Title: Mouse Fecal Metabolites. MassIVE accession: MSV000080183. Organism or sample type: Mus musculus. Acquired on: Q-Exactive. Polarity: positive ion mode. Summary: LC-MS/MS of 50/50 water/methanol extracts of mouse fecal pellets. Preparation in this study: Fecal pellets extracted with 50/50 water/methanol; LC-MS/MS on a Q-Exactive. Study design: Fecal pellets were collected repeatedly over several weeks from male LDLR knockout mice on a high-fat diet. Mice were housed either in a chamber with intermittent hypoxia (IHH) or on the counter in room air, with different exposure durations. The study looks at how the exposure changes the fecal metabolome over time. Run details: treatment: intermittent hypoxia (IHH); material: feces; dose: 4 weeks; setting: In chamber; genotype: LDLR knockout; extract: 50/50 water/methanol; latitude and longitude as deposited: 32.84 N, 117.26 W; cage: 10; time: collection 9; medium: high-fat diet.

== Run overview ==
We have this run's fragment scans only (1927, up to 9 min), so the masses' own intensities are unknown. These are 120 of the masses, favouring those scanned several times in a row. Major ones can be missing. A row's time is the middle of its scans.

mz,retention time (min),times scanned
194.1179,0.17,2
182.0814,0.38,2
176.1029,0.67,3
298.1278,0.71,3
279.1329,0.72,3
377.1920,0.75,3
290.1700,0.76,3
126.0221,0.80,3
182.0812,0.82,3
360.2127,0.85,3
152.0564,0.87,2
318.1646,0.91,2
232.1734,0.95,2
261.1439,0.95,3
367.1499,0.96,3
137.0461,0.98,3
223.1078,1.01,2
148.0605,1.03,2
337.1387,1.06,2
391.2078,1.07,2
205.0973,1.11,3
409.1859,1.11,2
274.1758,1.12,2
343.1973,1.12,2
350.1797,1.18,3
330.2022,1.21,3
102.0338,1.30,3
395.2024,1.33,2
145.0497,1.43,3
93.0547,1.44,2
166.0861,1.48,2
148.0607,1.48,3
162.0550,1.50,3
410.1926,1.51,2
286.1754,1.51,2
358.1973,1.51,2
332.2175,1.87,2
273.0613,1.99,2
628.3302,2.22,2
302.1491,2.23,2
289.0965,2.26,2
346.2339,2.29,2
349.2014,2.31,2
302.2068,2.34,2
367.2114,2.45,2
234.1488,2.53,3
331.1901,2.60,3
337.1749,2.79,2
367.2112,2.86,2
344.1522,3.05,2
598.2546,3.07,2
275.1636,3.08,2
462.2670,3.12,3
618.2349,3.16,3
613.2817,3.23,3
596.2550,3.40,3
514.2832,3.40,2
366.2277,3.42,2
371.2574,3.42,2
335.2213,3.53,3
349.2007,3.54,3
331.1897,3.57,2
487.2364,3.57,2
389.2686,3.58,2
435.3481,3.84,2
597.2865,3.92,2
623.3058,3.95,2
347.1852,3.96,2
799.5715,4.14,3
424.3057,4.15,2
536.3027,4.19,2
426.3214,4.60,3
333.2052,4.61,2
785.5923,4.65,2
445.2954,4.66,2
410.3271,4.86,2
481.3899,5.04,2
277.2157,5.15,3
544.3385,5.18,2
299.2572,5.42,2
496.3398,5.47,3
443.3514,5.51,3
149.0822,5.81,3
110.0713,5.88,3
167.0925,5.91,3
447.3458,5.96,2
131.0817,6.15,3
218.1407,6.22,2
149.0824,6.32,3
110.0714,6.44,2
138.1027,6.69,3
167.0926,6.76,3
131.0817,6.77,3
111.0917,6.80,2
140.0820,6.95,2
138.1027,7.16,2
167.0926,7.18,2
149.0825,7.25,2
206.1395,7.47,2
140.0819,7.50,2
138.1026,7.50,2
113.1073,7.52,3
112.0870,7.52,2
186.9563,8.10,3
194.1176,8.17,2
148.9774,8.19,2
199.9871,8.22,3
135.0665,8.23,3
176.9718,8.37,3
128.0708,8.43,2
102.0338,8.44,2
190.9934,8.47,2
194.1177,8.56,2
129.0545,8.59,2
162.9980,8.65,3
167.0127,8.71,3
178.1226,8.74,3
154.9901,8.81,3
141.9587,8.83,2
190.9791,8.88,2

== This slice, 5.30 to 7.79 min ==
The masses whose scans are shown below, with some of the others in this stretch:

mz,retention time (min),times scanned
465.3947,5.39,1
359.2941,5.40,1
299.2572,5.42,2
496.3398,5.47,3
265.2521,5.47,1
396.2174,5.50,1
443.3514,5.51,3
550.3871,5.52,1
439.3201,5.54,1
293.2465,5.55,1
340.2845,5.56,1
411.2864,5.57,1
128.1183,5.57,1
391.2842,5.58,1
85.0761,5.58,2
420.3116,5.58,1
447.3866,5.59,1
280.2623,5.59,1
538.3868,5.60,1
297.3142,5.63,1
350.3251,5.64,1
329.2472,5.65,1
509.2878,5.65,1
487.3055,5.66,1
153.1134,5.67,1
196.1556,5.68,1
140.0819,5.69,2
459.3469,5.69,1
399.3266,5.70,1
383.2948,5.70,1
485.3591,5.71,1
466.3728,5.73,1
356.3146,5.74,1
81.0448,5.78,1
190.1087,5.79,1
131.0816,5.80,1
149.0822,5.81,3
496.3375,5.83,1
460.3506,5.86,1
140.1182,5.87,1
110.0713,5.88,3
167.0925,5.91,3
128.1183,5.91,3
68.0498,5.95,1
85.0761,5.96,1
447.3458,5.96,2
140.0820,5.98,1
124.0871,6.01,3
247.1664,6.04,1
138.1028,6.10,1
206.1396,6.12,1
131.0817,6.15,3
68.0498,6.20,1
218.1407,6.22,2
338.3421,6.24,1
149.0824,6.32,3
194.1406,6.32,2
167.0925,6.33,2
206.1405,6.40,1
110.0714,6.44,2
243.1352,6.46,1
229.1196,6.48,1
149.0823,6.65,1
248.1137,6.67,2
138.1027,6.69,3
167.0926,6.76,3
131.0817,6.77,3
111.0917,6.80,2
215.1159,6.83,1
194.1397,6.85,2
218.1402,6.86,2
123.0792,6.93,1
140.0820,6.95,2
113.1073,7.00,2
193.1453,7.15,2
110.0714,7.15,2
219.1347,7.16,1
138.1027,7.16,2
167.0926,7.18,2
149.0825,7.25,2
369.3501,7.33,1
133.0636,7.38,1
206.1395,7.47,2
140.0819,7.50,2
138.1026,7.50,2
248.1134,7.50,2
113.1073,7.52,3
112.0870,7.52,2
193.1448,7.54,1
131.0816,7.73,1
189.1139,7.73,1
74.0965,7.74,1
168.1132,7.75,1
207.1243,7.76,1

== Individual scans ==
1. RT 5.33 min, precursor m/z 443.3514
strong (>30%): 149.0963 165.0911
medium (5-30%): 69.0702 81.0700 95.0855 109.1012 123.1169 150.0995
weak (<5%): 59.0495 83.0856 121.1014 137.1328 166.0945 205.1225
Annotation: Ion formula C29H47O3+; adduct and structure open. Likely class: Prenol lipids.
Assigned peaks:
- 69.0702: C5H9+
- 81.0700: C6H9+
- 83.0856: C6H11+
- 95.0855: C7H11+
- 109.1012: C8H13+
- 123.1169: C9H15+
- 149.0963: C10H13O+
- 165.0911: C10H13O2+
- 205.1225: C13H17O2+

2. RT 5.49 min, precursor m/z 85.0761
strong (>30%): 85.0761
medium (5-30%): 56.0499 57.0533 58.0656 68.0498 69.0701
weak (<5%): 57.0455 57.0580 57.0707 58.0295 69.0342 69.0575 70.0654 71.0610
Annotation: Ion C4H9N2+, likely [M+H]+ of C4H8N2; structure open.
Assigned peaks:
- 56.0499: C3H6N+ (loss of CH3N)
- 57.0455: C2H5N2+ (loss of C2H4)
- 58.0656: C3H8N+ (loss of HCN)
- 68.0498: C4H6N+ (loss of NH3)
- 85.0761: C4H9N2+ (precursor)

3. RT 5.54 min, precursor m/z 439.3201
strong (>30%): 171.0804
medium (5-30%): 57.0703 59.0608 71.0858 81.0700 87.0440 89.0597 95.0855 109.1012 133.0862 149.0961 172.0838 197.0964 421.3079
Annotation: Precursor ion composition C29H43O3+; no structure assigned.
Assigned peaks:
- 57.0703: C4H9+
- 71.0858: C5H11+
- 81.0700: C6H9+
- 87.0440: C4H7O2+
- 95.0855: C7H11+
- 109.1012: C8H13+
- 149.0961: C10H13O+
- 171.0804: C12H11O+
- 197.0964: C14H13O+
- 421.3079: C29H41O2+ (loss of H2O)

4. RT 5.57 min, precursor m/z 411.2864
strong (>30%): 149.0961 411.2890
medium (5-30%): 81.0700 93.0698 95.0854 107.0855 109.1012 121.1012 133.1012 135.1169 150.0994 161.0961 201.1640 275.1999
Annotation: Tentative composition C27H39O3+. This scan alone may not settle the call.
Assigned peaks:
- 81.0700: C6H9+
- 93.0698: C7H9+
- 95.0854: C7H11+
- 107.0855: C8H11+
- 109.1012: C8H13+
- 121.1012: C9H13+
- 133.1012: C10H13+
- 135.1169: C10H15+
- 149.0961: C10H13O+
- 161.0961: C11H13O+
- 201.1640: C15H21+
- 275.1999: C18H27O2+
- 411.2890: C27H39O3+ (precursor)

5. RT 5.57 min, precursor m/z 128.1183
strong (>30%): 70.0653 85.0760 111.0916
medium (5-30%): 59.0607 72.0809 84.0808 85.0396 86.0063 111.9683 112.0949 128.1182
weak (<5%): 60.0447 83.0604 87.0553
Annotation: Ion formula C6H14N3+; adduct and structure open.
Assigned peaks:
- 59.0607: C2H7N2+ (loss of C4H7N)
- 70.0653: C4H8N+ (loss of C2H6N2)
- 72.0809: C4H10N+ (loss of C2H4N2)
- 83.0604: C4H7N2+ (loss of C2H7N)
- 84.0808: C5H10N+ (loss of CH4N2)
- 85.0760: C4H9N2+ (loss of C2H5N)
- 111.0916: C6H11N2+ (loss of NH3)
- 128.1182: C6H14N3+ (precursor)
Possible structures for C6H13N3 [M+H]+ (probability):
- 2-(2-methyl-4,5-dihydroimidazol-1-yl)ethanamine, CC1=NCCN1CCN, p=10%
- none of these, p=90%

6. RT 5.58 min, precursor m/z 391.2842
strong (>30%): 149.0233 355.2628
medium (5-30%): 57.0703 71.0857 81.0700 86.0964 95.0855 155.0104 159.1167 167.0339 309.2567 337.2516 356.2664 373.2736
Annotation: The ion is best explained as C24H39O4+.
Assigned peaks:
- 57.0703: C4H9+
- 71.0857: C5H11+
- 81.0700: C6H9+
- 95.0855: C7H11+
- 149.0233: C8H5O3+
- 159.1167: C12H15+
- 167.0339: C8H7O4+
- 309.2567: C23H33+
- 337.2516: C24H33O+ (loss of 3 H2O)
- 355.2628: C24H35O2+ (loss of 2 H2O)
- 373.2736: C24H37O3+ (loss of H2O)

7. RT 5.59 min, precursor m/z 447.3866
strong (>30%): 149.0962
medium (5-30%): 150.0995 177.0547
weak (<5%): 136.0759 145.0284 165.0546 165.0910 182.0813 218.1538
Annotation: Ion C29H51O3+, likely [M+H]+ of C29H50O3; structure open.
Assigned peaks:
- 149.0962: C10H13O+
Possible structures for C29H50O3 [M+H]+ (probability):
- Tocopherylquinone, CC1=C(C)C(=O)C(CCC(C)(O)CCCC(C)CCCC(C)CCCC(C)C)=C(C)C1=O, p=26%
- 13-hydroxy-alpha-tocopherol, Cc1c(C)c2c(c(C)c1O)CCC(C)(CCCC(C)CCCC(C)CCCC(C)CO)O2, p=15%
- Cc1c(C)c2c(c(C)c1O)CCC(C)(CCCC(C)CCCC(C)CCCC(C)(C)O)O2, p=8%
- Cc1c(C)c2c(c(C)c1O)CCC(C)(CCCC(C)CCCC(C)CCC(O)C(C)C)O2, p=4%
- none of these, p=47%

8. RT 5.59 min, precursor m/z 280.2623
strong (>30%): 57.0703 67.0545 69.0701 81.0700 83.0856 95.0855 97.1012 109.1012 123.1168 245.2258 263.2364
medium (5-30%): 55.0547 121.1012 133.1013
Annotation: Ion formula C18H34NO+; adduct and structure open. Likely class: Fatty Acyls.
Assigned peaks:
- 55.0547: C4H7+
- 57.0703: C4H9+
- 67.0545: C5H7+
- 69.0701: C5H9+
- 81.0700: C6H9+
- 83.0856: C6H11+
- 95.0855: C7H11+
- 97.1012: C7H13+
- 109.1012: C8H13+
- 121.1012: C9H13+
- 123.1168: C9H15+
- 133.1013: C10H13+
- 245.2258: C18H29+ (loss of H2O + NH3)
- 263.2364: C18H31O+ (loss of NH3)

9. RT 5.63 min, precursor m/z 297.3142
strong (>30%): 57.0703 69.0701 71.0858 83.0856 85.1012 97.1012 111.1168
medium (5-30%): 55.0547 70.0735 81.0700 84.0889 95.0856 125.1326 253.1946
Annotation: Ion formula C20H41O+; adduct and structure open.
Assigned peaks:
- 55.0547: C4H7+
- 57.0703: C4H9+
- 69.0701: C5H9+
- 71.0858: C5H11+
- 81.0700: C6H9+
- 83.0856: C6H11+
- 85.1012: C6H13+
- 95.0856: C7H11+
- 97.1012: C7H13+
- 111.1168: C8H15+
- 125.1326: C9H17+

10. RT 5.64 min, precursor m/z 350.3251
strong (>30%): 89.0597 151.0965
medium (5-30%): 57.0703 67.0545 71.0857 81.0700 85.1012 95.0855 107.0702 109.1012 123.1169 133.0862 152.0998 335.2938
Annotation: Ion C19H44NO4+, likely [M+NH4]+ of C19H40O4; structure open. Likely class: Organooxygen compounds.
Assigned peaks:
- 57.0703: C4H9+
- 67.0545: C5H7+
- 71.0857: C5H11+
- 81.0700: C6H9+
- 85.1012: C6H13+
- 95.0855: C7H11+
- 107.0702: C4H11O3+
- 109.1012: C8H13+
- 123.1169: C9H15+
- 151.0965: C6H15O4+
Possible structures for C19H40O4 [M+NH4]+ (probability):
- 2-[2-(2-tridecoxyethoxy)ethoxy]ethanol, CCCCCCCCCCCCCOCCOCCOCCO, p=44%
- 2-[2-[2-(11-methyldodecoxy)ethoxy]ethoxy]ethanol, CC(C)CCCCCCCCCCOCCOCCOCCO, p=4%
- none of these, p=52%

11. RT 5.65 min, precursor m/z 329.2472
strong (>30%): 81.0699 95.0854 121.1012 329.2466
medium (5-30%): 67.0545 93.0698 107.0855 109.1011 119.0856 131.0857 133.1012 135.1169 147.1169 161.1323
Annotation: Ion formula C22H33O2+; adduct and structure open. Likely class: Fatty Acyls.
Assigned peaks:
- 67.0545: C5H7+
- 81.0699: C6H9+
- 93.0698: C7H9+
- 95.0854: C7H11+
- 107.0855: C8H11+
- 109.1011: C8H13+
- 119.0856: C9H11+
- 121.1012: C9H13+
- 131.0857: C10H11+
- 133.1012: C10H13+
- 135.1169: C10H15+
- 147.1169: C11H15+
- 161.1323: C12H17+
- 329.2466: C22H33O2+ (precursor)

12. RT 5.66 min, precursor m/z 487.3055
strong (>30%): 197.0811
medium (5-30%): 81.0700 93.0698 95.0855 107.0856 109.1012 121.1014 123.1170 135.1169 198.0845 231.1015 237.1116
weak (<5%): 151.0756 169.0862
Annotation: Ion formula C29H43O6+; adduct and structure open. Likely class: Prenol lipids.
Assigned peaks:
- 81.0700: C6H9+
- 93.0698: C7H9+
- 95.0855: C7H11+
- 107.0856: C8H11+
- 109.1012: C8H13+
- 121.1014: C9H13+
- 123.1170: C9H15+
- 135.1169: C10H15+
- 151.0756: C9H11O2+
- 169.0862: C9H13O3+
- 197.0811: C10H13O4+
- 231.1015: C14H15O3+
- 237.1116: C13H17O4+

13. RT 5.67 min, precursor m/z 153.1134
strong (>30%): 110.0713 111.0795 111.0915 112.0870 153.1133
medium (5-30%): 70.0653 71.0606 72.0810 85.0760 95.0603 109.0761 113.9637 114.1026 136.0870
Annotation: Ion formula C7H13N4+; adduct and structure open.
Assigned peaks:
- 70.0653: C4H8N+ (loss of C3H5N3)
- 71.0606: C3H7N2+ (loss of C4H6N2)
- 72.0810: C4H10N+ (loss of C3H3N3)
- 85.0760: C4H9N2+ (loss of C3H4N2)
- 95.0603: C5H7N2+ (loss of C2H6N2)
- 109.0761: C6H9N2+ (loss of CH4N2)
- 110.0713: C5H8N3+ (loss of C2H5N)
- 111.0915: C6H11N2+ (loss of CH2N2)
- 112.0870: C5H10N3+ (loss of C2H3N)
- 114.1026: C5H12N3+ (loss of C2HN)
- 136.0870: C7H10N3+ (loss of NH3)
- 153.1133: C7H13N4+ (precursor)

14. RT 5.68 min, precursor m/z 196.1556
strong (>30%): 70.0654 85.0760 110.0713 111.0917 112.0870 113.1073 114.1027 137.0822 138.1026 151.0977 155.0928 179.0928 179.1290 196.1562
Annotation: Tentative composition C9H18N5+.
Assigned peaks:
- 70.0654: C4H8N+
- 85.0760: C4H9N2+
- 110.0713: C5H8N3+ (loss of C4H10N2)
- 111.0917: C6H11N2+ (loss of C3H7N3)
- 112.0870: C5H10N3+ (loss of C4H8N2)
- 113.1073: C6H13N2+ (loss of C3H5N3)
- 114.1027: C5H12N3+ (loss of C4H6N2)
- 137.0822: C6H9N4+ (loss of C3H9N)
- 138.1026: C7H12N3+ (loss of C2H6N2)
- 151.0977: C7H11N4+ (loss of C2H7N)
- 179.1290: C9H15N4+ (loss of NH3)
- 196.1562: C9H18N5+ (precursor)

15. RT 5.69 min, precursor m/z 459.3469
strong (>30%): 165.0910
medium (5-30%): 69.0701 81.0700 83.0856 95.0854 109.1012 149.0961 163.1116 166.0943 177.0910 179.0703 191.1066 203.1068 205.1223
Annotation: Ion formula C29H47O4+; adduct and structure open. Likely class: Prenol lipids.
Assigned peaks:
- 69.0701: C5H9+
- 81.0700: C6H9+
- 83.0856: C6H11+
- 95.0854: C7H11+
- 109.1012: C8H13+
- 149.0961: C10H13O+
- 163.1116: C11H15O+
- 165.0910: C10H13O2+
- 177.0910: C11H13O2+
- 179.0703: C10H11O3+
- 191.1066: C12H15O2+
- 203.1068: C13H15O2+
- 205.1223: C13H17O2+

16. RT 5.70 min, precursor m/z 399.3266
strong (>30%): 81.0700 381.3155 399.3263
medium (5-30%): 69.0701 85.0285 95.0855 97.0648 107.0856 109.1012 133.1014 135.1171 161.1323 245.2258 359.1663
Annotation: Ion formula C27H43O2+; adduct and structure open.
Assigned peaks:
- 69.0701: C5H9+
- 81.0700: C6H9+
- 85.0285: C4H5O2+
- 95.0855: C7H11+
- 97.0648: C6H9O+
- 107.0856: C8H11+
- 109.1012: C8H13+
- 133.1014: C10H13+
- 135.1171: C10H15+
- 161.1323: C12H17+
- 245.2258: C18H29+
- 381.3155: C27H41O+ (loss of H2O)
- 399.3263: C27H43O2+ (precursor)
Possible structures (probability):
- Calcitriol, C=C1C(=CC=C2CCCC3(C)C2CCC3C(C)CCCC(C)(C)O)CC(O)CC1O as [M+H-H2O]+, p=20%
- C=C1CC(O)C(=O)CC1=CC=C1CCCC2(C)C1CCC2C(C)CCCC(C)C as [M+H]+, p=11%
- C=C1CCC(O)CC1=CC=C1CCCC2(C)C1CC(=O)C2C(C)CCCC(C)C as [M+H]+, p=9%
- C=C1CCC(O)CC1=CC=C1CCCC2(C)C1C(=O)CC2C(C)CCCC(C)C as [M+H]+, p=8%
- C=C1CCC(=O)CC1=CC=C1CCCC2(C)C1CCC2C(C)(O)CCCC(C)C as [M+H]+ (in silico), p=3%
- none of these, p=49%

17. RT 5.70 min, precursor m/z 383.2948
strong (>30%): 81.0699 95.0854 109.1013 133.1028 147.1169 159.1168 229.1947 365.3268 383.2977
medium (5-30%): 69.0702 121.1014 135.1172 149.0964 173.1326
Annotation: Low-mass fragments fit 173.1326 C13H17+, 159.1168 C12H15+, 147.1169 C11H15+, 135.1172 C10H15+, 121.1014 C9H13+, 109.1013 C8H13+, 95.0854 C7H11+, 81.0699 C6H9+, 69.0702 C5H9+.

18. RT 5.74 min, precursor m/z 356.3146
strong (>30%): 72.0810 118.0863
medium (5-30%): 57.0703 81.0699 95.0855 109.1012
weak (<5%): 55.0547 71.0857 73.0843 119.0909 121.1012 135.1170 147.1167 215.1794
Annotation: Ion C21H42NO3+, likely [M+H]+ of C21H41NO3; structure open. Likely class: Carboxylic acids and derivatives.
Assigned peaks:
- 55.0547: C4H7+
- 57.0703: C4H9+
- 72.0810: C4H10N+
- 81.0699: C6H9+
- 95.0855: C7H11+
- 109.1012: C8H13+
- 118.0863: C5H12NO2+
- 135.1170: C10H15+
Possible structures for C21H41NO3 [M+H]+ (probability):
- N-Palmitoyl valine, CCCCCCCCCCCCCCCC(=O)NC(C(=O)O)C(C)C, p=20%
- 2-(hexadecanoylamino)pentanoic acid, CCCCCCCCCCCCCCCC(=O)NC(CCC)C(=O)O, p=3%
- none of these, p=77%

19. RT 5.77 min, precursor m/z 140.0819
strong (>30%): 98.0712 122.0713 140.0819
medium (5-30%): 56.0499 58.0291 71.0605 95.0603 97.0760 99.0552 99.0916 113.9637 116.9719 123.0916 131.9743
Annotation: Ion formula C6H10N3O+; adduct and structure open.
Assigned peaks:
- 56.0499: C3H6N+ (loss of C3H4N2O)
- 58.0291: C2H4NO+ (loss of C4H6N2)
- 71.0605: C3H7N2+ (loss of C3H3NO)
- 95.0603: C5H7N2+ (loss of CH3NO)
- 97.0760: C5H9N2+ (loss of HNCO)
- 98.0712: C4H8N3+ (loss of C2H2O)
- 99.0552: C4H7N2O+ (loss of C2H3N)
- 122.0713: C6H8N3+ (loss of H2O)
- 140.0819: C6H10N3O+ (precursor)

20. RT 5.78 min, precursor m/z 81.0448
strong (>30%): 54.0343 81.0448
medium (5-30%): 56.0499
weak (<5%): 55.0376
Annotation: Ion C4H5N2+, likely [M+H]+ of C4H4N2; structure open.
Assigned peaks:
- 54.0343: C3H4N+ (loss of HCN)
- 81.0448: C4H5N2+ (precursor)
Possible structures for C4H4N2 [M+H]+ (probability):
- Pyrazine, c1cnccn1, p=17%
- Pyrimidine, c1cncnc1, p=17%
- Pyridazine, c1ccnnc1, p=7%
- none of these, p=59%

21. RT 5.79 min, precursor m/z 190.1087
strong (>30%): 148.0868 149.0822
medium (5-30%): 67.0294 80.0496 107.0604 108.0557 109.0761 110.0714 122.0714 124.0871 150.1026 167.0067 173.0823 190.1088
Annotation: Ion formula C9H12N5+; adduct and structure open.
Assigned peaks:
- 67.0294: C3H3N2+
- 80.0496: C5H6N+
- 107.0604: C6H7N2+ (loss of C3H5N3)
- 108.0557: C5H6N3+ (loss of C4H6N2)
- 109.0761: C6H9N2+ (loss of C3H3N3)
- 110.0714: C5H8N3+ (loss of C4H4N2)
- 122.0714: C6H8N3+ (loss of C3H4N2)
- 124.0871: C6H10N3+ (loss of C3H2N2)
- 148.0868: C8H10N3+ (loss of CH2N2)
- 149.0822: C7H9N4+ (loss of C2H3N)
- 150.1026: C8H12N3+ (loss of CN2)
- 173.0823: C9H9N4+ (loss of NH3)
- 190.1088: C9H12N5+ (precursor)

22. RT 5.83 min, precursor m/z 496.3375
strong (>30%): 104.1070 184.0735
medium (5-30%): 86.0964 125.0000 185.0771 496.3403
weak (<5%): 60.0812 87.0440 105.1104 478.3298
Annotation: Lipid: LPC 16:0 (C24H50NO7P, [M+H]+).
Assigned peaks:
- 60.0812: C3H10N+
- 86.0964: C5H12N+
- 87.0440: C4H7O2+
- 104.1070: C5H14NO+
- 125.0000: C2H6O4P+
- 184.0735: C5H15NO4P+
- 478.3298: C24H49NO6P+ (loss of H2O)
- 496.3403: C24H51NO7P+ (precursor)

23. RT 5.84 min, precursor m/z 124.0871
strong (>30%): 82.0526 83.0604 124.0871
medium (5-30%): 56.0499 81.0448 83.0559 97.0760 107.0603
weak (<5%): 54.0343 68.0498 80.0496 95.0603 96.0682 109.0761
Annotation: Ion formula C6H10N3+; adduct and structure open.
Assigned peaks:
- 54.0343: C3H4N+ (loss of C3H6N2)
- 56.0499: C3H6N+ (loss of C3H4N2)
- 68.0498: C4H6N+ (loss of C2H4N2)
- 80.0496: C5H6N+ (loss of CH4N2)
- 81.0448: C4H5N2+ (loss of C2H5N)
- 83.0604: C4H7N2+ (loss of C2H3N)
- 95.0603: C5H7N2+ (loss of CH3N)
- 97.0760: C5H9N2+ (loss of HCN)
- 107.0603: C6H7N2+ (loss of NH3)
- 124.0871: C6H10N3+ (precursor)

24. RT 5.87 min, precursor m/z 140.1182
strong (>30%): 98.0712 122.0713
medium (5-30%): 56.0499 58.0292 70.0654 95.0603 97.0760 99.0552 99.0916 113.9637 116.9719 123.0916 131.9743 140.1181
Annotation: Ion C7H14N3+, likely [M+H]+ of C7H13N3; structure open.
Assigned peaks:
- 56.0499: C3H6N+ (loss of C4H8N2)
- 70.0654: C4H8N+ (loss of C3H6N2)
- 95.0603: C5H7N2+ (loss of C2H7N)
- 97.0760: C5H9N2+ (loss of C2H5N)
- 98.0712: C4H8N3+ (loss of C3H6)
- 99.0916: C5H11N2+ (loss of C2H3N)
- 123.0916: C7H11N2+ (loss of NH3)
- 140.1181: C7H14N3+ (precursor)

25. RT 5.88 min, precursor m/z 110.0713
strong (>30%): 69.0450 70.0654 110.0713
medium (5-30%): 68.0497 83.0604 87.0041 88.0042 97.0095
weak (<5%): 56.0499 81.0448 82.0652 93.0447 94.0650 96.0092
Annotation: Ion formula C5H8N3+; adduct and structure open.
Assigned peaks:
- 56.0499: C3H6N+ (loss of C2H2N2)
- 68.0497: C4H6N+ (loss of CH2N2)
- 69.0450: C3H5N2+ (loss of C2H3N)
- 70.0654: C4H8N+ (loss of CN2)
- 81.0448: C4H5N2+ (loss of CH3N)
- 83.0604: C4H7N2+ (loss of HCN)
- 93.0447: C5H5N2+ (loss of NH3)
- 110.0713: C5H8N3+ (precursor)

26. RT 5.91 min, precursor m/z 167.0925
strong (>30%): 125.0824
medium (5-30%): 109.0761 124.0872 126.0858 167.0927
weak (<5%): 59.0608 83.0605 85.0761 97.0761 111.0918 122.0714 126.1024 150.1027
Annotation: Ion C7H11N4O+, likely [M+H]+ of C7H10N4O; structure open. Likely class: Organonitrogen compounds.
Assigned peaks:
- 109.0761: C6H9N2+ (loss of CH2N2O)
- 111.0918: C6H11N2+ (loss of CN2O)
- 124.0872: C6H10N3+ (loss of HNCO)
- 125.0824: C5H9N4+ (loss of C2H2O)
- 167.0927: C7H11N4O+ (precursor)
Possible structures for C7H10N4O [M+H]+ (probability):
- CC(=O)Nc1nc(C)nc(C)n1 (in silico), p=6%
- CC(=O)Nc1nnc(C)c(C)n1 (in silico), p=5%
- N-[6-(methylamino)pyrimidin-4-yl]acetamide, CNc1cc(NC(C)=O)ncn1, p=4%
- none of these, p=85%

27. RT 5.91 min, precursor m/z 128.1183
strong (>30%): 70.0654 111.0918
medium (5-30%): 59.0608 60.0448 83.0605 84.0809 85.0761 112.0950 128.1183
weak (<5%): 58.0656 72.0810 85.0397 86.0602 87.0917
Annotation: Ion formula C6H14N3+; adduct and structure open.
Assigned peaks:
- 59.0608: C2H7N2+ (loss of C4H7N)
- 70.0654: C4H8N+ (loss of C2H6N2)
- 83.0605: C4H7N2+ (loss of C2H7N)
- 84.0809: C5H10N+ (loss of CH4N2)
- 85.0761: C4H9N2+ (loss of C2H5N)
- 111.0918: C6H11N2+ (loss of NH3)
- 128.1183: C6H14N3+ (precursor)
Possible structures for C6H13N3 [M+H]+ (probability):
- 2-(2-methyl-4,5-dihydroimidazol-1-yl)ethanamine, CC1=NCCN1CCN, p=10%
- none of these, p=90%

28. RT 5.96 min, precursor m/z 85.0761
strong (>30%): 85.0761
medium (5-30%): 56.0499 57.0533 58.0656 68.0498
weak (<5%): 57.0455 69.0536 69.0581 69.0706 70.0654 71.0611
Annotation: Ion formula C4H9N2+; adduct and structure open.
Assigned peaks:
- 56.0499: C3H6N+ (loss of CH3N)
- 57.0455: C2H5N2+ (loss of C2H4)
- 58.0656: C3H8N+ (loss of HCN)
- 68.0498: C4H6N+ (loss of NH3)
- 71.0611: C3H7N2+ (loss of CH2)
- 85.0761: C4H9N2+ (precursor)

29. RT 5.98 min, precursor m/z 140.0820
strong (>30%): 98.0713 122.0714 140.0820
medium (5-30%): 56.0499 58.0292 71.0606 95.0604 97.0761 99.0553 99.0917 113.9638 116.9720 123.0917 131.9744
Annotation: Ion formula C6H10N3O+; adduct and structure open.
Assigned peaks:
- 56.0499: C3H6N+ (loss of C3H4N2O)
- 58.0292: C2H4NO+ (loss of C4H6N2)
- 71.0606: C3H7N2+ (loss of C3H3NO)
- 95.0604: C5H7N2+ (loss of CH3NO)
- 97.0761: C5H9N2+ (loss of HNCO)
- 98.0713: C4H8N3+ (loss of C2H2O)
- 99.0553: C4H7N2O+ (loss of C2H3N)
- 122.0714: C6H8N3+ (loss of H2O)
- 140.0820: C6H10N3O+ (precursor)

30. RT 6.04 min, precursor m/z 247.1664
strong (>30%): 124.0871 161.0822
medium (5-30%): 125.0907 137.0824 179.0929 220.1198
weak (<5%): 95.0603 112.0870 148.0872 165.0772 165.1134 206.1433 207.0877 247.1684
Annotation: Ion formula C12H19N6+; adduct and structure open.
Assigned peaks:
- 124.0871: C6H10N3+
- 137.0824: C6H9N4+
- 148.0872: C8H10N3+ (loss of C4H9N3)
- 161.0822: C8H9N4+ (loss of C4H10N2)
- 165.1134: C8H13N4+ (loss of C4H6N2)
- 247.1684: C12H19N6+ (precursor)

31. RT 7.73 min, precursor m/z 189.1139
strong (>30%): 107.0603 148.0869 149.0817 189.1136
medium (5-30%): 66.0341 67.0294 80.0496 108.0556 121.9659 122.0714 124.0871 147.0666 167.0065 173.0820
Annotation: Ion formula C10H13N4+; adduct and structure open.
Assigned peaks:
- 66.0341: C4H4N+
- 67.0294: C3H3N2+
- 80.0496: C5H6N+
- 107.0603: C6H7N2+ (loss of C4H6N2)
- 108.0556: C5H6N3+ (loss of C5H7N)
- 122.0714: C6H8N3+ (loss of C4H5N)
- 124.0871: C6H10N3+ (loss of C4H3N)
- 147.0666: C7H7N4+ (loss of C3H6)
- 148.0869: C8H10N3+ (loss of C2H3N)
- 149.0817: C7H9N4+ (loss of C3H4)
- 173.0820: C9H9N4+ (loss of CH4)
- 189.1136: C10H13N4+ (precursor)

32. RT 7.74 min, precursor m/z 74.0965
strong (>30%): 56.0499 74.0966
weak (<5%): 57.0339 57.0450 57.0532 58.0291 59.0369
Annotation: Ion formula C4H12N+; adduct and structure open. This scan alone may not settle the call.

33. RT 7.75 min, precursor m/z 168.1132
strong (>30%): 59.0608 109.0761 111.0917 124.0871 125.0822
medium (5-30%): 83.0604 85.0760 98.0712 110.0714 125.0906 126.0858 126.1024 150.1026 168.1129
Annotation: Ion formula C8H14N3O+; adduct and structure open.
Assigned peaks:
- 59.0608: C2H7N2+
- 83.0604: C4H7N2+ (loss of C4H7NO)
- 85.0760: C4H9N2+ (loss of C4H5NO)
- 98.0712: C4H8N3+ (loss of C4H6O)
- 109.0761: C6H9N2+ (loss of C2H5NO)
- 110.0714: C5H8N3+ (loss of C3H6O)
- 111.0917: C6H11N2+ (loss of C2H3NO)
- 124.0871: C6H10N3+ (loss of C2H4O)
- 126.1024: C6H12N3+ (loss of C2H2O)
- 150.1026: C8H12N3+ (loss of H2O)
- 168.1129: C8H14N3O+ (precursor)

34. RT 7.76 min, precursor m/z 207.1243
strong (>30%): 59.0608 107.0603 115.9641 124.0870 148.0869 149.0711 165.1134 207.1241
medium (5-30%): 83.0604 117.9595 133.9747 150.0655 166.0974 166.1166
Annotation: Tentative composition C10H15N4O+.
Assigned peaks:
- 59.0608: C2H7N2+
- 83.0604: C4H7N2+
- 107.0603: C6H7N2+
- 124.0870: C6H10N3+ (loss of C4H5NO)
- 148.0869: C8H10N3+ (loss of C2H5NO)
- 149.0711: C8H9N2O+ (loss of C2H6N2)
- 150.0655: C7H8N3O+ (loss of C3H7N)
- 165.1134: C8H13N4+ (loss of C2H2O)
- 166.0974: C8H12N3O+ (loss of C2H3N)
- 207.1241: C10H15N4O+ (precursor)

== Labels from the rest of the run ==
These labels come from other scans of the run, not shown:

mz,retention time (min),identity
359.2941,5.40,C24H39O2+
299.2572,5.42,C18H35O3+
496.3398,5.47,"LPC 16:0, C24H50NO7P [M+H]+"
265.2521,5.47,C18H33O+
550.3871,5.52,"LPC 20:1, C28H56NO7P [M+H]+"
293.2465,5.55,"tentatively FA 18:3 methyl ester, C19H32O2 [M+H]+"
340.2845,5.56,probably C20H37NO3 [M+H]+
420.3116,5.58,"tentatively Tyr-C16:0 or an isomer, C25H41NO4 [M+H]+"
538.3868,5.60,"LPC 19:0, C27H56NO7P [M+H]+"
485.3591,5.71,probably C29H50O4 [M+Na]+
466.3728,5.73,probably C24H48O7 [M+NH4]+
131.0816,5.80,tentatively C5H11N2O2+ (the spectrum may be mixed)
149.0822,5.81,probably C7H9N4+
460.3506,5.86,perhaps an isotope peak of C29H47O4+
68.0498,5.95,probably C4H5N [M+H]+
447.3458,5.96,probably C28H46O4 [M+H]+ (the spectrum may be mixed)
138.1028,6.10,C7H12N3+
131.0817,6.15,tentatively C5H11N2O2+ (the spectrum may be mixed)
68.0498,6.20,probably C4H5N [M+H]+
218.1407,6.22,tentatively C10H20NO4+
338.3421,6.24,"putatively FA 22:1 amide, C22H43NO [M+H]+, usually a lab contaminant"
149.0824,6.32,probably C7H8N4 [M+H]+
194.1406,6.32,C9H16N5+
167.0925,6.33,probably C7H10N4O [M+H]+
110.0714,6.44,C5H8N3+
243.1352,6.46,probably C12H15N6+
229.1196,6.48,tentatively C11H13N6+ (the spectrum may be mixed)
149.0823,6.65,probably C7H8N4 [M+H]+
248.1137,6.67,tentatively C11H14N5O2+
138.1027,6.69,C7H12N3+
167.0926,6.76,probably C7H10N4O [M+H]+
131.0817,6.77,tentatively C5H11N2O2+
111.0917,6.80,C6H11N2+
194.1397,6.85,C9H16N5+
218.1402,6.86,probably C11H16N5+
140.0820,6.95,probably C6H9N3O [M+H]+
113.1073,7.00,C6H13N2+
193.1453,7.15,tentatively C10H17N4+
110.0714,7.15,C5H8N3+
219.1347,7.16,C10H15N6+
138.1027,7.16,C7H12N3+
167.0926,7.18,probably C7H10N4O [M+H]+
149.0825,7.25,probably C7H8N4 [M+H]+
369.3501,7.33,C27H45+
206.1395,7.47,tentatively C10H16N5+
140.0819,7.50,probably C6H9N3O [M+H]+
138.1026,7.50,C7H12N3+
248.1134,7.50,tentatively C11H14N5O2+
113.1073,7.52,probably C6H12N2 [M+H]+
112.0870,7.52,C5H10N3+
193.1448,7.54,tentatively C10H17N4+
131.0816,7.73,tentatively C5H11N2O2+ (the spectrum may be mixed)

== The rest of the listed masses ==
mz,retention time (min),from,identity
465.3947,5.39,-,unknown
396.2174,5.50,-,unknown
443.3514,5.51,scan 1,C29H47O3+
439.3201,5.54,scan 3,C29H43O3+
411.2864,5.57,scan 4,tentatively C27H39O3+
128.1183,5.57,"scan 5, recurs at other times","C6H14N3+ (perhaps background, or a peak's tail)"
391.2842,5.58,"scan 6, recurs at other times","C24H39O4+ (perhaps background, or a peak's tail)"
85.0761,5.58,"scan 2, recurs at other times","probably C4H8N2 [M+H]+ (perhaps background, or a peak's tail)"
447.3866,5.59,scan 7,probably C29H50O3 [M+H]+
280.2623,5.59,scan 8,C18H34NO+
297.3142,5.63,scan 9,C20H41O+
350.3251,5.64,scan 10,probably C19H40O4 [M+NH4]+
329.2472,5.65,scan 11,C22H33O2+
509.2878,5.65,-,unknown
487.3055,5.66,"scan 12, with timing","C29H43O6+, though it may just be [M+K]+ of the molecule that gives 466.3728 (C24H48O7)"
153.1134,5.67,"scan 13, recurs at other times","C7H13N4+ (perhaps background, or a peak's tail)"
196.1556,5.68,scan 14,tentatively C9H18N5+
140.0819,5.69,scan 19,C6H10N3O+
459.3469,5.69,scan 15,C29H47O4+
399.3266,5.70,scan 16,C27H43O2+
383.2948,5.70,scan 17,unknown
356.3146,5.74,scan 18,probably C21H41NO3 [M+H]+
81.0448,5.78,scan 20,probably C4H4N2 [M+H]+
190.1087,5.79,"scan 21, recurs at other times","C9H12N5+ (perhaps background, or a peak's tail)"
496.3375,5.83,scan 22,"LPC 16:0, C24H50NO7P [M+H]+"
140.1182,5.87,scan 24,probably C7H13N3 [M+H]+
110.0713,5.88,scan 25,C5H8N3+
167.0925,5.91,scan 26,probably C7H10N4O [M+H]+
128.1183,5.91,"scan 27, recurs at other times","C6H14N3+ (perhaps background, or a peak's tail)"
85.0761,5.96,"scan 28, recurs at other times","C4H9N2+ (perhaps background, or a peak's tail)"
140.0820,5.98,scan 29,C6H10N3O+
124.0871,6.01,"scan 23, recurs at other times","C6H10N3+ (perhaps background, or a peak's tail)"
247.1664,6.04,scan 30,C12H19N6+
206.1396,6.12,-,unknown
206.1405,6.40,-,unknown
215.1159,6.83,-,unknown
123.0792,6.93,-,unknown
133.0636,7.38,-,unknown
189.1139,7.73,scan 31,C10H13N4+
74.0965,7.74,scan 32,probably C4H12N+
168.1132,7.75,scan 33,C8H14N3O+
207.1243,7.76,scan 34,tentatively C10H15N4O+